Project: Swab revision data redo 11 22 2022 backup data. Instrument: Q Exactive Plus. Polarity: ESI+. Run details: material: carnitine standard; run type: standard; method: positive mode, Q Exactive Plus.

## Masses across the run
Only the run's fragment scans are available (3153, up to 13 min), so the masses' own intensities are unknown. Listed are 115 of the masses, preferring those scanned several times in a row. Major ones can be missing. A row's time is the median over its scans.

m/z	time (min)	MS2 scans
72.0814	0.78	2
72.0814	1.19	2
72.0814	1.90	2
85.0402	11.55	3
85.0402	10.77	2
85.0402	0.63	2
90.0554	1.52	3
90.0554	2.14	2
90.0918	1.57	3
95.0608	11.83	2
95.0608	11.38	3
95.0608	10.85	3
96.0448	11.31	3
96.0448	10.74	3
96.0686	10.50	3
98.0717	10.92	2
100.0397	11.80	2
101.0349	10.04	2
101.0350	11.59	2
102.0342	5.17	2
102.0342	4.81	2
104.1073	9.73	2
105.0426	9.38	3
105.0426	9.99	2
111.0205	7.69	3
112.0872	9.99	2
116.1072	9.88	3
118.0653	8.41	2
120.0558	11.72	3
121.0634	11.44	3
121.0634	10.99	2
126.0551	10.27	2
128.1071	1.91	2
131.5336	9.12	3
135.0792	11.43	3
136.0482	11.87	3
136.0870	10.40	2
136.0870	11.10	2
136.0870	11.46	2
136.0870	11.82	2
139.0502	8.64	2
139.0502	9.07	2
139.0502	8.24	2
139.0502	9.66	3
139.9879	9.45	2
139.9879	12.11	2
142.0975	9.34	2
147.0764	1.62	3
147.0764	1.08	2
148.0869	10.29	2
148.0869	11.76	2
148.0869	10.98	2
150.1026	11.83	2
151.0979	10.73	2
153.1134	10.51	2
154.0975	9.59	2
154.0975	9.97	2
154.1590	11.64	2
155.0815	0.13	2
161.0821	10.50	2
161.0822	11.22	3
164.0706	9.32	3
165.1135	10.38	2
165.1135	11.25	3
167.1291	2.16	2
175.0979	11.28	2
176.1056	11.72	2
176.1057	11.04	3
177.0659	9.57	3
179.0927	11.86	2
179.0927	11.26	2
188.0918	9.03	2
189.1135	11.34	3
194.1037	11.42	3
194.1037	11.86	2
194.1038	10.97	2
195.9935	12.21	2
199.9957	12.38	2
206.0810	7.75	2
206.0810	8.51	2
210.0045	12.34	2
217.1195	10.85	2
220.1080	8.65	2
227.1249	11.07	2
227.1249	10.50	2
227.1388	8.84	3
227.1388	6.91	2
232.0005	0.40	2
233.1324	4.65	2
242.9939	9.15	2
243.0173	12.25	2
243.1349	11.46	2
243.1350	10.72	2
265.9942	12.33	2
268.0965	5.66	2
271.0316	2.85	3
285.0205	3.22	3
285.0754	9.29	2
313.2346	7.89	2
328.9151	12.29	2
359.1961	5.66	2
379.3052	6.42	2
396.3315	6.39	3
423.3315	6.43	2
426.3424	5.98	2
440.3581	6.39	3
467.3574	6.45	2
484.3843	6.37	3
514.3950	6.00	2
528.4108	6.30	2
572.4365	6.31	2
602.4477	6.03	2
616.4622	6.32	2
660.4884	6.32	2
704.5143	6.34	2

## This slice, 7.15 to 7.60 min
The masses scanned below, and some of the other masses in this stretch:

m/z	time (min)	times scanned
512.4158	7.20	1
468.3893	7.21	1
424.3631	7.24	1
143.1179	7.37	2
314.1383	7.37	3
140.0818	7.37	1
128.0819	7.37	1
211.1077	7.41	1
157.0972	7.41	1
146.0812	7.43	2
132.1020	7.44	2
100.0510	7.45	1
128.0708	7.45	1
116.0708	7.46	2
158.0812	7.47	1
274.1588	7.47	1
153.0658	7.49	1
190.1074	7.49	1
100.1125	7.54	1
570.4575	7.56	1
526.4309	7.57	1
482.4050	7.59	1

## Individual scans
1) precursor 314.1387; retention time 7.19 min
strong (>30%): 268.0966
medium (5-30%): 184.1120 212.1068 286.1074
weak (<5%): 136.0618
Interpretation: C18H19NO4, seen as [M+H]+; assigned to Coumarin 314, CCOC(=O)c1cc2cc3c4c(c2oc1=O)CCCN4CCC3. Confidence 0.90. Class: Coumarins and derivatives.
Candidates for C18H19NO4 [M+H]+, with the chance of each: 0.90 Coumarin 314, CCOC(=O)c1cc2cc3c4c(c2oc1=O)CCCN4CCC3; 0.10 something else

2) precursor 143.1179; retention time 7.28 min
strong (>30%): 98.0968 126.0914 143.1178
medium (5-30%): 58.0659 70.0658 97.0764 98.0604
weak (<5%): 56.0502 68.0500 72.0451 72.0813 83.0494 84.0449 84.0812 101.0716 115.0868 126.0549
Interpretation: The ion is C7H15N2O+. Confidence 1.00.

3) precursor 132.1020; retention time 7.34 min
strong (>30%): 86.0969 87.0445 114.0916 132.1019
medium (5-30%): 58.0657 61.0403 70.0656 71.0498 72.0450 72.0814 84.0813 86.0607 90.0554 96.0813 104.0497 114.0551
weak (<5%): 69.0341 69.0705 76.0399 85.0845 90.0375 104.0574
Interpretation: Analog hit: N-butyrylglycine | CCCC(=O)NCC(=O)O | [M+H]+ | delta -13.9793 | +H2 -O. 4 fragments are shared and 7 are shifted. Ion C6H14NO2+, neutral C6H13NO2. The scaffold is a hypothesis.

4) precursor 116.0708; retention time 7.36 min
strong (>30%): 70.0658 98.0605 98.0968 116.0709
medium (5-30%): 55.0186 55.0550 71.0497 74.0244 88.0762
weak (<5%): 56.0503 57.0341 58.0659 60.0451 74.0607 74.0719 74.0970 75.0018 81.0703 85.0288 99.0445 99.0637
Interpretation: The ion is C5H10NO2+. Possibly formed in the source. Confidence 1.00.

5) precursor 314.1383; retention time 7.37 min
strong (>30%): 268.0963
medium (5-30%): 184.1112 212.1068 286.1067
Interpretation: The ion is C18H20NO4+. Confidence 1.00. Class: Coumarins and derivatives.

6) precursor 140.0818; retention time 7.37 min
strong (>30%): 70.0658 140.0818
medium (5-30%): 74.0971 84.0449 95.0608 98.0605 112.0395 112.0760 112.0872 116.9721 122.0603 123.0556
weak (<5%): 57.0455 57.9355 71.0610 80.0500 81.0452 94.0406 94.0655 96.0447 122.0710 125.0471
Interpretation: The ion is C6H10N3O+. Confidence 0.99.

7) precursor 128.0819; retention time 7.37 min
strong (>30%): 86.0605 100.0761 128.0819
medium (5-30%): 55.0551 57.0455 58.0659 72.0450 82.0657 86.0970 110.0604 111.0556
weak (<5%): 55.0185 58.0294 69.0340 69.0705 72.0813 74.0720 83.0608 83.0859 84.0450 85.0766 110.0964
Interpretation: The ion is C5H10N3O+. Confidence 0.98.

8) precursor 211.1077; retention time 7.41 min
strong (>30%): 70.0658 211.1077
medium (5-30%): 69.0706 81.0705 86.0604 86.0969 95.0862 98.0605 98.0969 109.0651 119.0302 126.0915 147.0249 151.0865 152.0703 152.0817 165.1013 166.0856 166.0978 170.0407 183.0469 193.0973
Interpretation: The ion is C10H15N2O3+. Confidence 0.98.
Candidates for C10H14N2O3 [M+H]+, with the chance of each: 0.07 Cyclic-Pro-hyp, O=C1C2CC(O)CN2C(=O)C2CCCN12; 0.06 Pelopurin A, O=C1C2CCCN2C(=O)C2(O)CCCN12; 0.87 something else

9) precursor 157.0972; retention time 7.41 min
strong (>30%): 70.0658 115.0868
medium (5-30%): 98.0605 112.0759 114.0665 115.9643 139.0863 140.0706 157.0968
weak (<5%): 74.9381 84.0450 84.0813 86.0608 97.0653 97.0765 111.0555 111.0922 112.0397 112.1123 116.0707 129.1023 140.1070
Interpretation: The ion is C7H13N2O2+. Confidence 1.00.

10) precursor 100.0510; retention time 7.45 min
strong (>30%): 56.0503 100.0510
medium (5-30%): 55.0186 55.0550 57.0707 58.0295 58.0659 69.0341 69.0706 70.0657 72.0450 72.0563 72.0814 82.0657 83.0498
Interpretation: Losses from the precursor: CO to 72.0563. Tentative composition C3H6N3O+.

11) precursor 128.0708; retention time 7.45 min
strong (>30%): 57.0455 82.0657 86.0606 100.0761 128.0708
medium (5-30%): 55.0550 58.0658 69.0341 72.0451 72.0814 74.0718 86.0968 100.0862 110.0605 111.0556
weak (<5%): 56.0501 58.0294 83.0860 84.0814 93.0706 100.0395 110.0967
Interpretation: The ion is C6H10NO2+. Confidence 0.92.

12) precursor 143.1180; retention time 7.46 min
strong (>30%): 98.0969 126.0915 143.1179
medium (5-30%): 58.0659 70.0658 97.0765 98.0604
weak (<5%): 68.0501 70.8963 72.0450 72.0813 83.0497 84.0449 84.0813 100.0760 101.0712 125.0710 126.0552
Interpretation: The ion is C7H15N2O+. Confidence 1.00.

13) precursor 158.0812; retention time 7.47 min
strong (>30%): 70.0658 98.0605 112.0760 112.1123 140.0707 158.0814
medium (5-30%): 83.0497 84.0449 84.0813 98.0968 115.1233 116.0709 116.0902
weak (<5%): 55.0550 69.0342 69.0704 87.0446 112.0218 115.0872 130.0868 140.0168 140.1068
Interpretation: The ion is C7H12NO3+. Confidence 1.00.

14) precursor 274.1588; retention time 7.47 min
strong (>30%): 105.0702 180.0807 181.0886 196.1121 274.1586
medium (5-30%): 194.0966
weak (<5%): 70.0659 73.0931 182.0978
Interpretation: Losses from the precursor: C6H6 to 196.1121. Tentatively N-phenyl-2-(1-phenylethyl)aniline, CC(c1ccccc1)c1ccccc1Nc1ccccc1 (C20H19N, [M+H]+). Confidence 0.68. Class: Benzene and substituted derivatives.
Candidates for C20H19N [M+H]+, with the chance of each: 0.68 N-phenyl-2-(1-phenylethyl)aniline, CC(c1ccccc1)c1ccccc1Nc1ccccc1; 0.32 something else

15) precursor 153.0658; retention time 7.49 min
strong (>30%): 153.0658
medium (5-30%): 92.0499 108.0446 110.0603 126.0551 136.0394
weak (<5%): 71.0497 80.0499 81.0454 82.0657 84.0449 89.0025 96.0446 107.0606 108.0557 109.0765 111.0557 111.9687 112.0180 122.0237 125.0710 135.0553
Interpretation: C7H9N2O2+; most likely C7H8N2O2 as [M+H]+. No structure assigned. Confidence 0.95.

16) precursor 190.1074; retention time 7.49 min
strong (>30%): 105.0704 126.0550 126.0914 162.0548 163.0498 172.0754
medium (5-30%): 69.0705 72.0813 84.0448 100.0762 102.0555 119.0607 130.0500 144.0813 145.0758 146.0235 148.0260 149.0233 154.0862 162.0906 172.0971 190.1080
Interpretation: Losses from the precursor: H2O to 172.0971, 2 H2O to 154.0862, CH2O2 + H2O to 126.0914. Tentative composition C8H16NO4+.

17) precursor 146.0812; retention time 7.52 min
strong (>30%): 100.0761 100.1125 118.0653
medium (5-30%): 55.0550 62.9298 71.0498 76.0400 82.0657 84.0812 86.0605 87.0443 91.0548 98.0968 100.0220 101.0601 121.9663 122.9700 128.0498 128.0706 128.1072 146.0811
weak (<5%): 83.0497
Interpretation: Losses from the precursor: H2O to 128.0706, CH3NO to 101.0601, CH2O2 to 100.0761, C2H4O2 to 86.0605. C6H12NO3+; most likely C6H11NO3 as [M+H]+. No structure assigned.

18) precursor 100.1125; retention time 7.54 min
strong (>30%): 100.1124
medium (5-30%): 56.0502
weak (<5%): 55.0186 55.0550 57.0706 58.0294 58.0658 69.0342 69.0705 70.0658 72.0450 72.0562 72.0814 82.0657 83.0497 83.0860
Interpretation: Losses from the precursor: C2H4 to 72.0814, CH5N to 69.0705, C3H6 to 58.0658, C2H7N to 55.0550. Tentative composition C6H14N+. Confidence 0.74.

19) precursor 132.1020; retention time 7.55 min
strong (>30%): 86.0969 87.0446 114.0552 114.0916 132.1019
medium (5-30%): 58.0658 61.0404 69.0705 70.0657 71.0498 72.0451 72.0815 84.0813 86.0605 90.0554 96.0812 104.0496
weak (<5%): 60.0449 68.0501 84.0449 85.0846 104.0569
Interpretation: C6H14NO2+; most likely C6H13NO2 as [M+H]+. No structure assigned. Confidence 0.98. Class: Carboxylic acids and derivatives.

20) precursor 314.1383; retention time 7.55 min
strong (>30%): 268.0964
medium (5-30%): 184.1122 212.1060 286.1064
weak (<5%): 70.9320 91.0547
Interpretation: C18H19NO4, seen as [M+H]+; assigned to Coumarin 314, CCOC(=O)c1cc2cc3c4c(c2oc1=O)CCCN4CCC3. Confidence 0.90. Class: Coumarins and derivatives.
Candidates for C18H19NO4 [M+H]+, with the chance of each: 0.90 Coumarin 314, CCOC(=O)c1cc2cc3c4c(c2oc1=O)CCCN4CCC3; 0.10 something else

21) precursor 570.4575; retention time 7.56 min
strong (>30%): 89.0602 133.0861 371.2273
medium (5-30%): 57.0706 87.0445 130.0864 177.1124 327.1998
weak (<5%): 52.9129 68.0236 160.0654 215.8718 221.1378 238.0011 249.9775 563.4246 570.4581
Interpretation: C29H64NO9+; most likely C29H60O9 as [M+NH4]+. No structure assigned. Confidence 0.94.
Candidates for C29H60O9 [M+NH4]+, with the chance of each: 0.26 CCCCCCCCCCCC(C)OCCOCCOCCOCCOCCOCCOCCOCCO; 0.14 CCCCCCCCCCCCCOCCOCCOCCOCCOCCOCCOCCOCCO; 0.04 CCCCCCCCCCC(CC)OCCOCCOCCOCCOCCOCCOCCOCCO (in silico); 0.03 CCCCCCC(CCCCCC)OCCOCCOCCOCCOCCOCCOCCOCCO (in silico); 0.53 something else

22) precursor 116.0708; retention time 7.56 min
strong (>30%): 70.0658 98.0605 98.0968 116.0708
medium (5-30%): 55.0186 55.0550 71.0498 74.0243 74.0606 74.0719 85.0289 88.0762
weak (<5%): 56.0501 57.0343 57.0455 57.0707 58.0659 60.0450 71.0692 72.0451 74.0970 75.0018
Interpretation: The ion is C5H10NO2+. Possibly formed in the source. Confidence 1.00.

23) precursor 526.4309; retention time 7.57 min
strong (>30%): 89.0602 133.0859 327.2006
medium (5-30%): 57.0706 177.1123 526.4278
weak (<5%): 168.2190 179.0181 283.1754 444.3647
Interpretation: C27H60NO8+; most likely C27H56O8 as [M+NH4]+. No structure assigned. Confidence 0.98.
Candidates for C27H56O8 [M+NH4]+, with the chance of each: 0.19 CCCCCCCCCCCCCOCCOCCOCCOCCOCCOCCOCCO; 0.10 CCCCCCCCCCCC(C)OCCOCCOCCOCCOCCOCCOCCO (in silico); 0.71 something else

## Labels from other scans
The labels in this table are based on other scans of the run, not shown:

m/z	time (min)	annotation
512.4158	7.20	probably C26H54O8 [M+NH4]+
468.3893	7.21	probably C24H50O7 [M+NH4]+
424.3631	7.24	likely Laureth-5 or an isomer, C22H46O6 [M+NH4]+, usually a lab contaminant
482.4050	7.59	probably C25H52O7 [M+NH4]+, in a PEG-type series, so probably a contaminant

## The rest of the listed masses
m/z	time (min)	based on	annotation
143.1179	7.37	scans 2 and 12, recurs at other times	C7H15N2O+ (perhaps background, or a peak's tail)
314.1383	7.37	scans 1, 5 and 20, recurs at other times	Coumarin 314, C18H19NO4 [M+H]+, usually a lab contaminant (perhaps background, or a peak's tail)
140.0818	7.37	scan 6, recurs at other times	C6H10N3O+ (perhaps background, or a peak's tail)
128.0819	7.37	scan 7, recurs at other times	C5H10N3O+ (perhaps background, or a peak's tail)
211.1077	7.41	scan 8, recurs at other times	C10H15N2O3+ (perhaps background, or a peak's tail)
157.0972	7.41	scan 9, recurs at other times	C7H13N2O2+ (perhaps background, or a peak's tail)
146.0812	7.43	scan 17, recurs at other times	probably C6H11NO3 [M+H]+ (perhaps background, or a peak's tail)
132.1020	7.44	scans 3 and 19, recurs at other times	probably C6H13NO2 [M+H]+ (perhaps background, or a peak's tail)
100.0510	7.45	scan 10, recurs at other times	tentatively C3H6N3O+ (perhaps background, or a peak's tail)
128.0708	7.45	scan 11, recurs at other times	C6H10NO2+ (perhaps background, or a peak's tail)
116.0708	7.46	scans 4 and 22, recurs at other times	C5H10NO2+ (perhaps background, or a peak's tail)
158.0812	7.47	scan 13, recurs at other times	C7H12NO3+ (perhaps background, or a peak's tail)
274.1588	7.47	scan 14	tentatively N-phenyl-2-(1-phenylethyl)aniline, C20H19N [M+H]+, usually a lab contaminant
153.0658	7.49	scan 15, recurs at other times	probably C7H8N2O2 [M+H]+ (perhaps background, or a peak's tail)
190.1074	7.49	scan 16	tentatively C8H16NO4+
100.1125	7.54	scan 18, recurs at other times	tentatively C6H14N+ (perhaps background, or a peak's tail)
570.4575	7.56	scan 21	probably C29H60O9 [M+NH4]+, in a PEG-type series, so probably a contaminant
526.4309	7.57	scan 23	probably C27H56O8 [M+NH4]+, in a PEG-type series, so probably a contaminant